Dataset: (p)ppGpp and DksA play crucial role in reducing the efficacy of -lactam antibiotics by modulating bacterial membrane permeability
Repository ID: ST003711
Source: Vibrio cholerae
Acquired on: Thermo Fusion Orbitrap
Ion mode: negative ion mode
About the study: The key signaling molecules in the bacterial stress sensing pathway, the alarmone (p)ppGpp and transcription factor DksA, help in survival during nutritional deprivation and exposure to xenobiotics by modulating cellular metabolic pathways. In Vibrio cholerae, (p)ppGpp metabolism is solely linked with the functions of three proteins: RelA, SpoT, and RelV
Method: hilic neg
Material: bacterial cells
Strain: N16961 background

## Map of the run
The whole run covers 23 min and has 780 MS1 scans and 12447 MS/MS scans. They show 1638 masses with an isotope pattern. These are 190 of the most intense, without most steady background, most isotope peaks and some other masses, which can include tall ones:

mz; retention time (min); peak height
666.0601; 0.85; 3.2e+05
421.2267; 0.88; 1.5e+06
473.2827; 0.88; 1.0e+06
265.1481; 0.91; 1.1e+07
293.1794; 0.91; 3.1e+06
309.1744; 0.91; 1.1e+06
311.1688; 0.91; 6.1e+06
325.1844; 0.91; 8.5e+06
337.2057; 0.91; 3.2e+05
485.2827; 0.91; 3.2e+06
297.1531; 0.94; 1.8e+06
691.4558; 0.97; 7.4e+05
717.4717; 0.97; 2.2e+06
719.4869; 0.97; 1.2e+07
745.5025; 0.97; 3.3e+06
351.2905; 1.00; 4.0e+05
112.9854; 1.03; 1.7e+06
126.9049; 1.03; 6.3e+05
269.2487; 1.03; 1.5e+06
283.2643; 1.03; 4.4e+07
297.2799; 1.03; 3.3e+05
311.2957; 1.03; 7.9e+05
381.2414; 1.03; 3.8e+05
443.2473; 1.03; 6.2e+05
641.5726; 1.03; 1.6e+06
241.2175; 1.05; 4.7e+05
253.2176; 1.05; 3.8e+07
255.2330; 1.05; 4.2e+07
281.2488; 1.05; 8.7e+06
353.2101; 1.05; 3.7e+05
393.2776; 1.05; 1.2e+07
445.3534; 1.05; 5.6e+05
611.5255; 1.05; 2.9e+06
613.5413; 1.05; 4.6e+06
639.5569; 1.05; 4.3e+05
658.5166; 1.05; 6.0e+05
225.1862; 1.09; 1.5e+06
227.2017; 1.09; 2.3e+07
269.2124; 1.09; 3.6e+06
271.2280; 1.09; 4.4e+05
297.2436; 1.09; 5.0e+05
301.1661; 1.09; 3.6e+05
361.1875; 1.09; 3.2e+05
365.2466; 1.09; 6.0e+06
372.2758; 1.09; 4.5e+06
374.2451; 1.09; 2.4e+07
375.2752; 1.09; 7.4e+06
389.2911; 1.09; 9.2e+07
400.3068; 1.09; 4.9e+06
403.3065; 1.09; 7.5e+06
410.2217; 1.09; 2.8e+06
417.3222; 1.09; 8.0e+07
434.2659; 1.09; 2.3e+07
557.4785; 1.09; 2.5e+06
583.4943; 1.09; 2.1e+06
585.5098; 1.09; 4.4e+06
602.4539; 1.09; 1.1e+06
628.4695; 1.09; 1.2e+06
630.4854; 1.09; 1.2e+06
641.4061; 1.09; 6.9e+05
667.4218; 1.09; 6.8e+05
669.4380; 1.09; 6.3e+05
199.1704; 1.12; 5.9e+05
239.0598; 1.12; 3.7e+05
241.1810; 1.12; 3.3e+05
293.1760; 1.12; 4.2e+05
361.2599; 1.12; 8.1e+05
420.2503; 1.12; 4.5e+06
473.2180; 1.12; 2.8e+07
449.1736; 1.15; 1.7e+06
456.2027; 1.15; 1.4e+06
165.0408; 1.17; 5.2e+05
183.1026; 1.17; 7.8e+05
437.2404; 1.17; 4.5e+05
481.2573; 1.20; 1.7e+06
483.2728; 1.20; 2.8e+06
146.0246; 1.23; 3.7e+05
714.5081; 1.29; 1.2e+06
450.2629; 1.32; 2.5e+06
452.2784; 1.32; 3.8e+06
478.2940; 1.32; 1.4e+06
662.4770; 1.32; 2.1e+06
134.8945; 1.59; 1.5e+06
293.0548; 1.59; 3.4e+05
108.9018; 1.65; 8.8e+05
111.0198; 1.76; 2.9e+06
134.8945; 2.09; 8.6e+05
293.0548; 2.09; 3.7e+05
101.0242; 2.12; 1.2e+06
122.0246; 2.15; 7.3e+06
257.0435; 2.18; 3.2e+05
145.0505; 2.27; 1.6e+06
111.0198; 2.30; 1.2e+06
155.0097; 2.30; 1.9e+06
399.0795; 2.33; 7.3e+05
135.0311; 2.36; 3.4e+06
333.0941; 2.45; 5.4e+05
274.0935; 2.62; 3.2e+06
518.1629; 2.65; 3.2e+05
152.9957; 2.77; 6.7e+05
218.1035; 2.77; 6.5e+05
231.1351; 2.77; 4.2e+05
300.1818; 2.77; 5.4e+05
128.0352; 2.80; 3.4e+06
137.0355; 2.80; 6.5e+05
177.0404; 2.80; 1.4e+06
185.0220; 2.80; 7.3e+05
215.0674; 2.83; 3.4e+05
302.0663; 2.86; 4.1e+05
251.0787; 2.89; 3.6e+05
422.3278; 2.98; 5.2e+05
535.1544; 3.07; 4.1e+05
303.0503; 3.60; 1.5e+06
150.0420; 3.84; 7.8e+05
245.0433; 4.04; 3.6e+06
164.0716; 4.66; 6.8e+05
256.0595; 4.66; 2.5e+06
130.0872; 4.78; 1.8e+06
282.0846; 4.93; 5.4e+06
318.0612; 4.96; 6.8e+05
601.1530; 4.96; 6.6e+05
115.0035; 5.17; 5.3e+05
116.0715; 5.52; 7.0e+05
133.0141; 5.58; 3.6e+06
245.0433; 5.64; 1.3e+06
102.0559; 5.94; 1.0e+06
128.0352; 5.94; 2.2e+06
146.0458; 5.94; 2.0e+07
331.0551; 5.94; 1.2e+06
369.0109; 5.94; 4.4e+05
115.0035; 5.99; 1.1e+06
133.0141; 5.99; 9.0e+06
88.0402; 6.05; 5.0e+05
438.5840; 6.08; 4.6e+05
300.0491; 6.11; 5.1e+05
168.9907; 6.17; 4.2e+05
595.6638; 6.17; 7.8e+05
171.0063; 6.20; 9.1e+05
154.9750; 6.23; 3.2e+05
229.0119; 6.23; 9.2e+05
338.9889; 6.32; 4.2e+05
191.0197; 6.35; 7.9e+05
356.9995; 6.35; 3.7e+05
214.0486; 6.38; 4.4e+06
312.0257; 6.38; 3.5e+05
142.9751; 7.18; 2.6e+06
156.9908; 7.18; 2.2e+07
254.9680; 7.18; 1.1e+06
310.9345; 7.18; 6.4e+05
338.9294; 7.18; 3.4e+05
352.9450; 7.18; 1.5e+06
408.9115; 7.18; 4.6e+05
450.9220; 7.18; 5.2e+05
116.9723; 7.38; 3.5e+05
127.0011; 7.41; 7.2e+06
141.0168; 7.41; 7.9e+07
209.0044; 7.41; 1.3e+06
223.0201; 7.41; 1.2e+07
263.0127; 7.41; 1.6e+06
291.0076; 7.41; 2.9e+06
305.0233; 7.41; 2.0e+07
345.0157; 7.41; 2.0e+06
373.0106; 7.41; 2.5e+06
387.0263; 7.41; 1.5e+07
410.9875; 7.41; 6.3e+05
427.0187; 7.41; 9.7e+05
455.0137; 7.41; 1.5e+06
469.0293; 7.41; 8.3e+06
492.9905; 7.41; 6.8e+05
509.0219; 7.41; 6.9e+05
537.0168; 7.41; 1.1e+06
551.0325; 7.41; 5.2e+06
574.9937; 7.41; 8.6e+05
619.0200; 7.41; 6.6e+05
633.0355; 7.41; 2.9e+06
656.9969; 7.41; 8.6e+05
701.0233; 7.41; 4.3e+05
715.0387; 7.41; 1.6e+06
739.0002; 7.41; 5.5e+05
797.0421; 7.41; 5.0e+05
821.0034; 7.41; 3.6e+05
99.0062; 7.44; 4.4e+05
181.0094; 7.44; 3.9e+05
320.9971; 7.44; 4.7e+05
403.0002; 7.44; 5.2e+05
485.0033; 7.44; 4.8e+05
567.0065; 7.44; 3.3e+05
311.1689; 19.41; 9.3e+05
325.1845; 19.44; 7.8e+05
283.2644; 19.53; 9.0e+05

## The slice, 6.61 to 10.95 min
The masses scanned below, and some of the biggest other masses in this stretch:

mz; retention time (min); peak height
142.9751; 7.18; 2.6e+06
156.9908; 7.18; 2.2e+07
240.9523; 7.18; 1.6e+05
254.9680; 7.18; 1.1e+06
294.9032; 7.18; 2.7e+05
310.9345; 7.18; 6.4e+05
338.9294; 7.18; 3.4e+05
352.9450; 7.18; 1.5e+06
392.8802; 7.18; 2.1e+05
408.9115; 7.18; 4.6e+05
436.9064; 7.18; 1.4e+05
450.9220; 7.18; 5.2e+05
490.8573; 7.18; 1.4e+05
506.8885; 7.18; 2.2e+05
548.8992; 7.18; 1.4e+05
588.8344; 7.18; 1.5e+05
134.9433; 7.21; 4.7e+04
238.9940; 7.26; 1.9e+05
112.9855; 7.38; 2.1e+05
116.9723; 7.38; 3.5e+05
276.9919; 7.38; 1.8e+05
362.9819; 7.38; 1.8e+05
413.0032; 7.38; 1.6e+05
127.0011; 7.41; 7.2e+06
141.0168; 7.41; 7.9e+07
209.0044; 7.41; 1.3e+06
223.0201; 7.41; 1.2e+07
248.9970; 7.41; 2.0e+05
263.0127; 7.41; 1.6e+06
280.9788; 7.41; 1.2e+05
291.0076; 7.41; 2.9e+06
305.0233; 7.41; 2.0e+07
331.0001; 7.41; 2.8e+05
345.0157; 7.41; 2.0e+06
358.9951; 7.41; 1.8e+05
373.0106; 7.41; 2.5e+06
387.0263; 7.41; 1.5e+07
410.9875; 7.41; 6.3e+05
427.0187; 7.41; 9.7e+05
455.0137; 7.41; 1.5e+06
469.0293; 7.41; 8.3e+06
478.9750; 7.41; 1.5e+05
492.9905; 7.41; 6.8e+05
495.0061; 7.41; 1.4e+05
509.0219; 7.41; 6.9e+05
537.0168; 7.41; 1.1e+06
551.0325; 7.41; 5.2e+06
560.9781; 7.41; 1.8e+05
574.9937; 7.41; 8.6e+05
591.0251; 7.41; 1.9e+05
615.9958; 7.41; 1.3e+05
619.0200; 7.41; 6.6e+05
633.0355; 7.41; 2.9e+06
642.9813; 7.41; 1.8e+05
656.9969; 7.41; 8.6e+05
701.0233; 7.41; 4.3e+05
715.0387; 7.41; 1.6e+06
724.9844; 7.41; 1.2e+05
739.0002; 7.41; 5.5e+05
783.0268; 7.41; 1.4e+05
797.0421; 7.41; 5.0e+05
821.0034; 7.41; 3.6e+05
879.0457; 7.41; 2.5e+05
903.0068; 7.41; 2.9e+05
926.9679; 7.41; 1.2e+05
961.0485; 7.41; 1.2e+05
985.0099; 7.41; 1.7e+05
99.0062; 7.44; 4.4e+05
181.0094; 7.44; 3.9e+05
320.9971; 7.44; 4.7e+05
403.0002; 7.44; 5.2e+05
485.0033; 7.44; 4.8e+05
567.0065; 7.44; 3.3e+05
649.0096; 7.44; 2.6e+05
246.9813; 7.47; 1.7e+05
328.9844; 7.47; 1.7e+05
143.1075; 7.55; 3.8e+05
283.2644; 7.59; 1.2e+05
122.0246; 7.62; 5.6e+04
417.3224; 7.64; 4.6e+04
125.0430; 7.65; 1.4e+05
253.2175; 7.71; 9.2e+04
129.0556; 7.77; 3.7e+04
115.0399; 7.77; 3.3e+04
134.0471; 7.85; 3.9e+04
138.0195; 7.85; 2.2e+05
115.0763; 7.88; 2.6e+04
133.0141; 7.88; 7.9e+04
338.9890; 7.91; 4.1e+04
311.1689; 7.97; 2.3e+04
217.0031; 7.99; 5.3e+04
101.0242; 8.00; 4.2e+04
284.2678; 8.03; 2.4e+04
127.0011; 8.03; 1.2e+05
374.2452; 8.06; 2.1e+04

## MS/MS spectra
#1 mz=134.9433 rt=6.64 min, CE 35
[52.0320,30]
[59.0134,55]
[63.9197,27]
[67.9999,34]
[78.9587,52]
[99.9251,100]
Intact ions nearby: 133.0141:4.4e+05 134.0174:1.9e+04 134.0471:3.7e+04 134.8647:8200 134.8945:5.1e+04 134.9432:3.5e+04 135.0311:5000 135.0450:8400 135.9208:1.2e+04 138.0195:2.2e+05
Likely inorganic or metal-containing ion. This scan alone may not settle the call. (p = 0.78) The spectrum may be mixed.

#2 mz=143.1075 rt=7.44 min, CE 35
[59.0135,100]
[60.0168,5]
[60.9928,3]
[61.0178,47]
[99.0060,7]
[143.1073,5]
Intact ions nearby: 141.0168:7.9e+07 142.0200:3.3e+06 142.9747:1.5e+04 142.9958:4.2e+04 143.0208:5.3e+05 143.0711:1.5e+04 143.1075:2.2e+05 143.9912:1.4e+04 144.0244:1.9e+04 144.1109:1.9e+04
Tentative composition C8H15O2-. (p = 0.62) The spectrum may be mixed.
Annotated peaks:
- m/z 143.1073 C8H15O2- precursor
- m/z 59.0135 C2H3O2-

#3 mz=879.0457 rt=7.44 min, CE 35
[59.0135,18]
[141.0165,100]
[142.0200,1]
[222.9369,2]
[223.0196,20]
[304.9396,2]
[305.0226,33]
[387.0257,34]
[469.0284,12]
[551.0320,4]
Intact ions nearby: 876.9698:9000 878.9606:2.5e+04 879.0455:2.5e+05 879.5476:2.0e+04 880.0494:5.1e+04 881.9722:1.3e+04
Likely salt cluster ion: C22H33O22Na10-. (p = 0.92)

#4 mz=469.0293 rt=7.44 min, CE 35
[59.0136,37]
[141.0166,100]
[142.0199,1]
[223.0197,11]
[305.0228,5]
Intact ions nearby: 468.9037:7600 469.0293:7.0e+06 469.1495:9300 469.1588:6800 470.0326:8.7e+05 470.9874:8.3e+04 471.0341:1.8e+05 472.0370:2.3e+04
Likely salt cluster ion: C12H18O12Na5-. (p = 0.92)

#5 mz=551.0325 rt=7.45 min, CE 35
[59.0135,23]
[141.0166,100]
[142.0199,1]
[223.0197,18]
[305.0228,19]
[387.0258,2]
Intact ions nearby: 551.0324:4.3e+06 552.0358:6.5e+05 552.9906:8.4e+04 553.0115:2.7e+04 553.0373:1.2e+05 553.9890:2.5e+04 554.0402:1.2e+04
Likely salt cluster ion: C14H21O14Na6-. (p = 0.94)

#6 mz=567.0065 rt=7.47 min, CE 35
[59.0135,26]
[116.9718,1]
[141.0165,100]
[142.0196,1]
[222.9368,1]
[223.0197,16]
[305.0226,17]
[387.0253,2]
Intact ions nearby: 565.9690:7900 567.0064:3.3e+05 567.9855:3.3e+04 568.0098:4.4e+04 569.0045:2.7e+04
Likely salt cluster ion: C12H21O16PNa5-. (p = 0.65)

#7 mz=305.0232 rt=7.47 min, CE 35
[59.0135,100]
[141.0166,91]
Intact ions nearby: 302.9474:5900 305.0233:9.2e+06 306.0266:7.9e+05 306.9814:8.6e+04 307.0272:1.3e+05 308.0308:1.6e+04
Likely salt cluster ion: C8H12O8Na3-. (p = 0.97)

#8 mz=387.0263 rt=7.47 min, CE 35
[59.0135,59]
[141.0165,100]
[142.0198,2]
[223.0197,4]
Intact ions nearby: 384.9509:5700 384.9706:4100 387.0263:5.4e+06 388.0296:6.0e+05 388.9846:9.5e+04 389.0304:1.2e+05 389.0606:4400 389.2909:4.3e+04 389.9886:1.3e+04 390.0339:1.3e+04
Likely salt cluster ion: C10H15O10Na4-. (p = 0.86)

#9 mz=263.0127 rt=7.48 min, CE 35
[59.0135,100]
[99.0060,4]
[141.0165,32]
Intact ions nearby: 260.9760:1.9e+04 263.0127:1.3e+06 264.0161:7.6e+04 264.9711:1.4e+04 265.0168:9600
Likely salt cluster ion: C6H10O7Na3-. (p = 0.97)

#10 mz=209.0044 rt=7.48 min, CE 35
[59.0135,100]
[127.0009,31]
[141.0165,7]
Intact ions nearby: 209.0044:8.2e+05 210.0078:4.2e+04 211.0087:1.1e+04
Likely salt cluster ion: C5H7O6Na2-. (p = 0.97)

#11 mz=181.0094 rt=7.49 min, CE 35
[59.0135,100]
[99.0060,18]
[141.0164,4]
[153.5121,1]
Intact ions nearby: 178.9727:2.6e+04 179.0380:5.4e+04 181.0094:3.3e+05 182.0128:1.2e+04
Likely salt cluster ion: C4H7O5Na2-. (p = 0.97)

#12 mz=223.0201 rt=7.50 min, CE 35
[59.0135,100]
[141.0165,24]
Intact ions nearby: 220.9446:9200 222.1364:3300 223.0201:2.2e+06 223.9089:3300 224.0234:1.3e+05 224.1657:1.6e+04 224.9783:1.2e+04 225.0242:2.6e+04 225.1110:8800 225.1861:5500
Likely salt cluster ion: C6H9O6Na2-. (p = 0.97)

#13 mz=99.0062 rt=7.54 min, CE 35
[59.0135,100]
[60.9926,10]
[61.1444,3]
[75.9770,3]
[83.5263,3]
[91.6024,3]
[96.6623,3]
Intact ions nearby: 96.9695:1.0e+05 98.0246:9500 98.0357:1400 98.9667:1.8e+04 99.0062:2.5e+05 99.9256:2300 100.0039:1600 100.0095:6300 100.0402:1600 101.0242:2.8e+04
Likely salt cluster ion: C2H4O3Na-. This scan alone may not settle the call. (p = 0.95)

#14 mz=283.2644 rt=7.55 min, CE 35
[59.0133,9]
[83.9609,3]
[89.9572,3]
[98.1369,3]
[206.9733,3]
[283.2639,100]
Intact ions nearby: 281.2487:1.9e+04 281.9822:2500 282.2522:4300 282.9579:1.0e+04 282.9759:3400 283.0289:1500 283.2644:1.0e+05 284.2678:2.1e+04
Likely formula C18H36O2 ([M-H]-, ion C18H35O2-).

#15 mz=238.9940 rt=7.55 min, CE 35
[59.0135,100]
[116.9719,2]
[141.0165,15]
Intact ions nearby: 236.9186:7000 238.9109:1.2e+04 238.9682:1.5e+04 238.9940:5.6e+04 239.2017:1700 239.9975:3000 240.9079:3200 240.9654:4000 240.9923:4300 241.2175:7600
Likely salt cluster ion: C4H9O8PNa-. (p = 0.97)

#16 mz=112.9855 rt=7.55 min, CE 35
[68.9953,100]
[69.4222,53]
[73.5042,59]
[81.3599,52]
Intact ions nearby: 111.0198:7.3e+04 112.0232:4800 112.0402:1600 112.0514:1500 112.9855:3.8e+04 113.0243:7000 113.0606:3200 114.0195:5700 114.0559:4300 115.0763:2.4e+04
Tentative composition C2F3O2-. This scan alone may not settle the call. Some main peaks are unassigned, so the spectrum may be mixed.

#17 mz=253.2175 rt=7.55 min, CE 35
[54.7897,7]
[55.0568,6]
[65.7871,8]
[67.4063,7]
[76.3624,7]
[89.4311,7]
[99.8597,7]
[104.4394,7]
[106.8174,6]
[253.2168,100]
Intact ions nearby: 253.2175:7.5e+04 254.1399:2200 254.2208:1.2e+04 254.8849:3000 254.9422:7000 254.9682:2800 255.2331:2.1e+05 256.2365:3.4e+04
Tentative composition C16H29O2-. This scan alone may not settle the call.

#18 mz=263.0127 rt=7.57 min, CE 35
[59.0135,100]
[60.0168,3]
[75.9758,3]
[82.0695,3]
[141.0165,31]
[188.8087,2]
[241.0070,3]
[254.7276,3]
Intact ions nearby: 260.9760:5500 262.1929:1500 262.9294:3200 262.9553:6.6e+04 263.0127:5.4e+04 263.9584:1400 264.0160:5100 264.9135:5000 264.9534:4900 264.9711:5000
Likely salt cluster ion: C6H10O7Na3-. (p = 0.97) The spectrum may be mixed.

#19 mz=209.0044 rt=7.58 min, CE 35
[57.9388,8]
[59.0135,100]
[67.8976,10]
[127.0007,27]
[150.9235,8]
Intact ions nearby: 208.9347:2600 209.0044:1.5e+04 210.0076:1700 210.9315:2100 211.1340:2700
Likely salt cluster ion: C5H7O6Na2-. (p = 0.96)

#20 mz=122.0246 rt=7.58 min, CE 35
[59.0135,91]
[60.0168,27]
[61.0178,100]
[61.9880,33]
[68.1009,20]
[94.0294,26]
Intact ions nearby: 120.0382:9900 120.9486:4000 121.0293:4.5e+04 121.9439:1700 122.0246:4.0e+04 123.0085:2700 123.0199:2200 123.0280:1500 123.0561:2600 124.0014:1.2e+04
Tentative composition C6H4NO2-.

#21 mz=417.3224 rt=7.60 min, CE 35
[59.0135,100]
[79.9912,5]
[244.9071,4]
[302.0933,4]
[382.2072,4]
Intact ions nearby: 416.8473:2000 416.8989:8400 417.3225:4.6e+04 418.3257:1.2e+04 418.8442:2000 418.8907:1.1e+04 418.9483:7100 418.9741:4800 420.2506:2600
Ion formula C23H45O6-; adduct and structure open. (p = 0.97).
Annotated peaks:
- m/z 59.0135 C2H3O2-

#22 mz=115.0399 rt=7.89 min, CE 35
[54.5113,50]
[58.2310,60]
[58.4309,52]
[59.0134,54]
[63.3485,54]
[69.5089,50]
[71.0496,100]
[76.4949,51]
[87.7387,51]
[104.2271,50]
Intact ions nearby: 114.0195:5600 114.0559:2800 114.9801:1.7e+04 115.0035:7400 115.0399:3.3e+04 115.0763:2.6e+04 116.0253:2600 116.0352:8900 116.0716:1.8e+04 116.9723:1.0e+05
Likely formula C5H8O3 ([M-H]-, ion C5H7O3-). Some main peaks are unassigned, so the spectrum may be mixed. The spectrum may be mixed.

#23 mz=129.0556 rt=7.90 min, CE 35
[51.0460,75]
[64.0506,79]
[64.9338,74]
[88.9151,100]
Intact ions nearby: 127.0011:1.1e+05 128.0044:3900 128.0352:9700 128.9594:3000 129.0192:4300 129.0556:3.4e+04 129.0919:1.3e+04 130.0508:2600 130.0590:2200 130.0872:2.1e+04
Ion formula C6H9O3-; adduct and structure open. This scan alone may not settle the call. Some main peaks are unassigned, so the spectrum may be mixed.

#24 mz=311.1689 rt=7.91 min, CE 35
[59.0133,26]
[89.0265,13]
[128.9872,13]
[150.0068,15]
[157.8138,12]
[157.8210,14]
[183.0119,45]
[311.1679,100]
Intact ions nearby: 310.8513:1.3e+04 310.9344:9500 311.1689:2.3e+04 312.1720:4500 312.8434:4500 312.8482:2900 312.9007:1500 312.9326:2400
Likely formula C17H28O3S ([M-H]-, ion C17H27O3S-). (p = 0.89). Likely class: Benzene and substituted derivatives. This scan alone may not settle the call.
Annotated peaks:
- m/z 311.1679 C17H27O3S- precursor
- m/z 183.0119 C8H7O3S-
- m/z 59.0133 C2H3O2-
Structure candidates for C17H28O3S [M-H]-, most likely first:
- 0.05 4-undecan-3-ylbenzenesulfonic acid, CCCCCCCCC(CC)c1ccc(S(=O)(=O)O)cc1
- 0.05 C11-LAS, CCCCCCC(CCCC)c1ccc(S(=O)(=O)O)cc1
- 0.03 4-undecan-4-ylbenzenesulfonic acid, CCCCCCCC(CCC)c1ccc(S(=O)(=O)O)cc1 (in silico)
- 0.03 4-undecylbenzenesulfonic acid, CCCCCCCCCCCc1ccc(S(=O)(=O)O)cc1
- 0.84 not listed

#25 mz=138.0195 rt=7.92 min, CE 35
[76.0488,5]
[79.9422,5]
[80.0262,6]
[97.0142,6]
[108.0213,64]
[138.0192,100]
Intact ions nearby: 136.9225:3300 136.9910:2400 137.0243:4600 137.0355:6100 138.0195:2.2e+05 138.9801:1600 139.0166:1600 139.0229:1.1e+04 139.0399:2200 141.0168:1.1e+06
Likely formula C6H5NO3 ([M-H]-, ion C6H4NO3-).

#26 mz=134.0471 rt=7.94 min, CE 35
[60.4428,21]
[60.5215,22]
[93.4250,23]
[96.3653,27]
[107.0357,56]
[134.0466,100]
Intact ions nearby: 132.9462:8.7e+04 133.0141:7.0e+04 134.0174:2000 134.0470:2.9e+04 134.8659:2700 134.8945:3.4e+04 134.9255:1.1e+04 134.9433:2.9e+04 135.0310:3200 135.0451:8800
Ion formula C5H4N5-; adduct and structure open. This scan alone may not settle the call.

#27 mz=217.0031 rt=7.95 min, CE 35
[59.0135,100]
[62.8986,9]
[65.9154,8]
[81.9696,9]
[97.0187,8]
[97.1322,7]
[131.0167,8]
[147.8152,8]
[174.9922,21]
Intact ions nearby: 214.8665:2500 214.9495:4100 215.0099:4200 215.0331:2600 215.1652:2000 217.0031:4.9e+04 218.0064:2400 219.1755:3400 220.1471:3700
Mass differences fit C2H2O to 174.9922. Candidate ion formulas, none certain: C4H11O6P2-, score 0.16. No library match.

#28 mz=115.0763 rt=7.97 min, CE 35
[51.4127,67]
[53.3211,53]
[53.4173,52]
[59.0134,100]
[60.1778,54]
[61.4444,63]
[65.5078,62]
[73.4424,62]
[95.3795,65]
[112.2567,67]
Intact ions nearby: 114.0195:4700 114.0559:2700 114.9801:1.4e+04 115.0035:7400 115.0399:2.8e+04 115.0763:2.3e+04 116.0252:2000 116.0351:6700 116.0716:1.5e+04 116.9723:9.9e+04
Ion formula C6H11O2-; adduct and structure open. This scan alone may not settle the call. Some main peaks are unassigned, so the spectrum may be mixed. The spectrum may be mixed.

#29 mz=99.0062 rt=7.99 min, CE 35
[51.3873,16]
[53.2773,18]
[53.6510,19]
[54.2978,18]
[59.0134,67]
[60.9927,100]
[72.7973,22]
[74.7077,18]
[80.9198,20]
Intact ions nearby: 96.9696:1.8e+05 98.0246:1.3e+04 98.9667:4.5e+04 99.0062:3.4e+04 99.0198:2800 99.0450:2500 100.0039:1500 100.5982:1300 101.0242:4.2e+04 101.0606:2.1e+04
Likely salt cluster ion: C2H4O3Na-. This scan alone may not settle the call. (p = 0.95) The spectrum may be mixed.

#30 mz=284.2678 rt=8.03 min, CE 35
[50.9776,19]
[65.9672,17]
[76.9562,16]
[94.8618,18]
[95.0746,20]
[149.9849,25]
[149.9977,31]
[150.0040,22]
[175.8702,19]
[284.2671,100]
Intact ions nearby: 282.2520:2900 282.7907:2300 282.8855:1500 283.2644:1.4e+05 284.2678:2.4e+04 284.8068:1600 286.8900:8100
Tentative composition C18H35O2-. What was isolated is the M+1 isotope of that ion.

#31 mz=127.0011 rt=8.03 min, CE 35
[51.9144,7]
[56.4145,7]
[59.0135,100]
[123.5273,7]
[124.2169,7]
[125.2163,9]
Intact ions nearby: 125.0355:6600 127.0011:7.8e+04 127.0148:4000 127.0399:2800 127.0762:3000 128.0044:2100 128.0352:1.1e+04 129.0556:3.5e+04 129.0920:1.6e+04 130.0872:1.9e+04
Tentative composition C3H4NaO4-. Another ion of the same compound would help confirm this. (p = 0.81).
Annotated peaks:
- m/z 59.0135 C2H3O2-

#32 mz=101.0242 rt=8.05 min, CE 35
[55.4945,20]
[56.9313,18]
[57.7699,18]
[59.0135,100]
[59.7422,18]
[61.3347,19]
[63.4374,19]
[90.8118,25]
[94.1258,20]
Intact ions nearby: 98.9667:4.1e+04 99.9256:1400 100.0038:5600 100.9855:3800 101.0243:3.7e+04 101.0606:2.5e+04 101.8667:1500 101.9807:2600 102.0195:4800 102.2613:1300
Ion formula C4H5O3-; adduct and structure open. This scan alone may not settle the call. Some main peaks are unassigned, so the spectrum may be mixed.

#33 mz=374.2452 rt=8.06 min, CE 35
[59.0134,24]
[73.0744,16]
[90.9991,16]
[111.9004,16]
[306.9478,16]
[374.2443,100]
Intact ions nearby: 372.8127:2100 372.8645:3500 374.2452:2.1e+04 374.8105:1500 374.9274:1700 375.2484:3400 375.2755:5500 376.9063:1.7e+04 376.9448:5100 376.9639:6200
Tentative composition C21H32N3O3-. Another ion of the same compound would help confirm this.

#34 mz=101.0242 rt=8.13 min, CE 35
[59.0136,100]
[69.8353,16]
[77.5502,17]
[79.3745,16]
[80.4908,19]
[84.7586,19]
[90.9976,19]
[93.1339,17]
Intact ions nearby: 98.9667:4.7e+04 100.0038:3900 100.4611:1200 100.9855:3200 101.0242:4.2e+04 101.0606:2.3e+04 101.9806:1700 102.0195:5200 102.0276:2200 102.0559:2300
Ion formula C4H5O3-; adduct and structure open. This scan alone may not settle the call. Some main peaks are unassigned, so the spectrum may be mixed.

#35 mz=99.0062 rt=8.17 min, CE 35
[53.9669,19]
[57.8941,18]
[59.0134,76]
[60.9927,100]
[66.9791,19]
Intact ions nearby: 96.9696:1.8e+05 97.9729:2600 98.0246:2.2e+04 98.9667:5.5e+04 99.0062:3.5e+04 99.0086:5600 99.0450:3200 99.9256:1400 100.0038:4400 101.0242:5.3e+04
Likely salt cluster ion: C2H4O3Na-. This scan alone may not settle the call. (p = 0.95) The spectrum may be mixed.

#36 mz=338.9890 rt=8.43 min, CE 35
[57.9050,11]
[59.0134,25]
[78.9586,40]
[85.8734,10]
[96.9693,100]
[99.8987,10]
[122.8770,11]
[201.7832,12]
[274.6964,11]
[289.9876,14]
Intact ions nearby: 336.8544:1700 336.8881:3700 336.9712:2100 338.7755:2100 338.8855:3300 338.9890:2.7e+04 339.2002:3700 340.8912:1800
Likely formula C6H14O12P2 ([M-H]-, ion C6H13O12P2-). (p = 0.90). Likely class: Organooxygen compounds. This scan alone may not settle the call.
Annotated peaks:
- m/z 96.9693 H2O4P-
- m/z 78.9586 O3P-
- m/z 59.0134 C2H3O2-
Structure candidates for C6H14O12P2 [M-H]-, most likely first:
- 0.16 1,6-di-O-phosphono-fructose, O=C(COP(=O)(O)O)C(O)C(O)C(O)COP(=O)(O)O
- 0.09 Fructose 2,6-bisphosphate, O=P(O)(O)OCC1OC(CO)(OP(=O)(O)O)C(O)C1O
- 0.08 Fosfructose, O=P(O)(O)OCC1OC(O)(COP(=O)(O)O)C(O)C1O
- 0.08 Glucose-1,6-diphosphate, O=P(O)(O)OCC1OC(OP(=O)(O)O)C(O)C(O)C1O
- 0.05 O=C(C(CO)OP(=O)(O)O)C(O)C(O)COP(=O)(O)O
- 0.54 not listed

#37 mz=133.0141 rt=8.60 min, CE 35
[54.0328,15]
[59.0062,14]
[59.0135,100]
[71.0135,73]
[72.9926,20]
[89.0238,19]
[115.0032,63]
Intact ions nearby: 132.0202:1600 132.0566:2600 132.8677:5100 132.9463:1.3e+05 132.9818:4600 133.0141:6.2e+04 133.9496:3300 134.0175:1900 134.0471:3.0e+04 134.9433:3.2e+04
Tentative: Malic acid (C4H6O5, [M-H]-), O=C(O)CC(O)C(=O)O, or a close isomer. Compound class: Organic acids and derivatives > Hydroxy acids and derivatives.
Annotated peaks:
- m/z 115.0032 C4H3O4-
- m/z 89.0238 C3H5O3-
- m/z 72.9926 C2HO3-
- m/z 71.0135 C3H3O2-
- m/z 59.0135 C2H3O2-

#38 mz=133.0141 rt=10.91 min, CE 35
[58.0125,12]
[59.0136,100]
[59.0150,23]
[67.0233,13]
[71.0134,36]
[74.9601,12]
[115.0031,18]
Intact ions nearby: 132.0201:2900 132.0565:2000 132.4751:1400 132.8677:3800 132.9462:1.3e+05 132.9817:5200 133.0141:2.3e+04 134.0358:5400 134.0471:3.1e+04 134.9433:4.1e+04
Ion formula C4H5O5-; adduct and structure open. (p = 1.00).
Annotated peaks:
- m/z 115.0031 C4H3O4-
- m/z 71.0134 C3H3O2-
- m/z 59.0136 C2H3O2-

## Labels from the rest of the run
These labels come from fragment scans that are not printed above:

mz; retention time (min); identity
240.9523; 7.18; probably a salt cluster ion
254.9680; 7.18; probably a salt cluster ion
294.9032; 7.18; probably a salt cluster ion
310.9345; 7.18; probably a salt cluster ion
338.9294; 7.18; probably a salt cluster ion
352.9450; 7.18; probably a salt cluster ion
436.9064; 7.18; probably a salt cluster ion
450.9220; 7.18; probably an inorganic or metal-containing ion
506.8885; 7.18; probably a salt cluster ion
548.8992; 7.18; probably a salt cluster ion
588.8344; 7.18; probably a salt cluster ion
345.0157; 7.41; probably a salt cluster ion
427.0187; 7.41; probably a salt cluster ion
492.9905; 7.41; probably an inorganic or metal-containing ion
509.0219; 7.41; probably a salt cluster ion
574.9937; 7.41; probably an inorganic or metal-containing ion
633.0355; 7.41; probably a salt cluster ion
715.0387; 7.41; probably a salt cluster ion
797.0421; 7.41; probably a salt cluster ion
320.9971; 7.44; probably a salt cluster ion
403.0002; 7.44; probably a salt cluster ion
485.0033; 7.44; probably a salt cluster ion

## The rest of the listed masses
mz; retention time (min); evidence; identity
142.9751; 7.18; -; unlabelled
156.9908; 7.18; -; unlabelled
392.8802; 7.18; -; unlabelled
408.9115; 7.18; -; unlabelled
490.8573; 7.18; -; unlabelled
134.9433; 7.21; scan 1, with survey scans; probably an isotope peak of 132.9463
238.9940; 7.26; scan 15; probably a salt cluster ion
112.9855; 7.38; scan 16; tentatively C2F3O2- (the spectrum may be mixed)
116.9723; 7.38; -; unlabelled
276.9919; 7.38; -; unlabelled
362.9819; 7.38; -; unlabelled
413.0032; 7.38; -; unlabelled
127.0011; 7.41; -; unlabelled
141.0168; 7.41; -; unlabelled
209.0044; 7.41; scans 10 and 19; probably a salt cluster ion
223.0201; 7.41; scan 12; probably a salt cluster ion
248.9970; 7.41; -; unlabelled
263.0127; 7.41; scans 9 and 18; probably a salt cluster ion
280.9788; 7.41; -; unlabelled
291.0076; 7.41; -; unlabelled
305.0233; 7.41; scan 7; probably a salt cluster ion
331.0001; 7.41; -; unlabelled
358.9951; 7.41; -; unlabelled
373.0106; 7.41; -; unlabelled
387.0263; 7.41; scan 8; probably a salt cluster ion
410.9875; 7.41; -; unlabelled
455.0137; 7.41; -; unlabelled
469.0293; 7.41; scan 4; probably a salt cluster ion
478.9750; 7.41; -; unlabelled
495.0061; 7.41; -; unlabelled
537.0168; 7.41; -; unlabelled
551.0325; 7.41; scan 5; probably a salt cluster ion
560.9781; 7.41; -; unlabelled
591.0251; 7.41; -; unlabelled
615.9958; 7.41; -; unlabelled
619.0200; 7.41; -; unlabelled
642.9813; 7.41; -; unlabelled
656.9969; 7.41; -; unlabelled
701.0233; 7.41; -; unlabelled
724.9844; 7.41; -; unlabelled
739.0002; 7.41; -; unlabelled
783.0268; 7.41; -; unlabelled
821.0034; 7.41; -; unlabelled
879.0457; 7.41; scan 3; probably a salt cluster ion
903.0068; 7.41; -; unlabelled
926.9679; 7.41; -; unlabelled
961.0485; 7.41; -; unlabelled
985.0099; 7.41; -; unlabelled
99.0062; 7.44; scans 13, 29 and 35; probably a salt cluster ion
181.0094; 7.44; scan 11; probably a salt cluster ion
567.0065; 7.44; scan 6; probably a salt cluster ion
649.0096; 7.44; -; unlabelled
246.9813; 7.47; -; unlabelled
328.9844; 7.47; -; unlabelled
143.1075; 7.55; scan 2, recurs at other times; tentatively C8H15O2- (the spectrum may be mixed) (perhaps background, or a peak's tail)
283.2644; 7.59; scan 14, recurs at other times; probably C18H36O2 [M-H]- (perhaps background, or a peak's tail)
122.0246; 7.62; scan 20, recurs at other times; tentatively C6H4NO2- (perhaps background, or a peak's tail)
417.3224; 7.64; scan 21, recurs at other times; C23H45O6- (perhaps background, or a peak's tail)
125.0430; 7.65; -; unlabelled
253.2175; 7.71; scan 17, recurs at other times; tentatively C16H29O2- (perhaps background, or a peak's tail)
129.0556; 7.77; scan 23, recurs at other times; probably C6H9O3- (the spectrum may be mixed) (perhaps background, or a peak's tail)
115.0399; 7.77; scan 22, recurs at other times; probably C5H8O3 [M-H]- (the spectrum may be mixed) (perhaps background, or a peak's tail)
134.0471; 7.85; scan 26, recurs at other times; probably C5H4N5- (perhaps background, or a peak's tail)
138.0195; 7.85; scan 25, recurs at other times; probably C6H5NO3 [M-H]- (perhaps background, or a peak's tail)
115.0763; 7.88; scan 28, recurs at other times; probably C6H11O2- (the spectrum may be mixed) (perhaps background, or a peak's tail)
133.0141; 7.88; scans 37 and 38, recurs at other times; tentatively Malic acid or an isomer, C4H6O5 [M-H]- (perhaps background, or a peak's tail)
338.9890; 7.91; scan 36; probably C6H14O12P2 [M-H]-
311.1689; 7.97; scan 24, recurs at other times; probably C17H28O3S [M-H]- (perhaps background, or a peak's tail)
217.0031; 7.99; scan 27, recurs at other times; unlabelled (perhaps background, or a peak's tail)
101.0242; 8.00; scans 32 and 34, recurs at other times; probably C4H5O3- (the spectrum may be mixed) (perhaps background, or a peak's tail)
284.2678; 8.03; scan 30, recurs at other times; perhaps an isotope peak of C18H35O2- (perhaps background, or a peak's tail)
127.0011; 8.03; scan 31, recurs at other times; tentatively C3H4NaO4- (perhaps background, or a peak's tail)
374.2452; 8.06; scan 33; tentatively C21H32N3O3-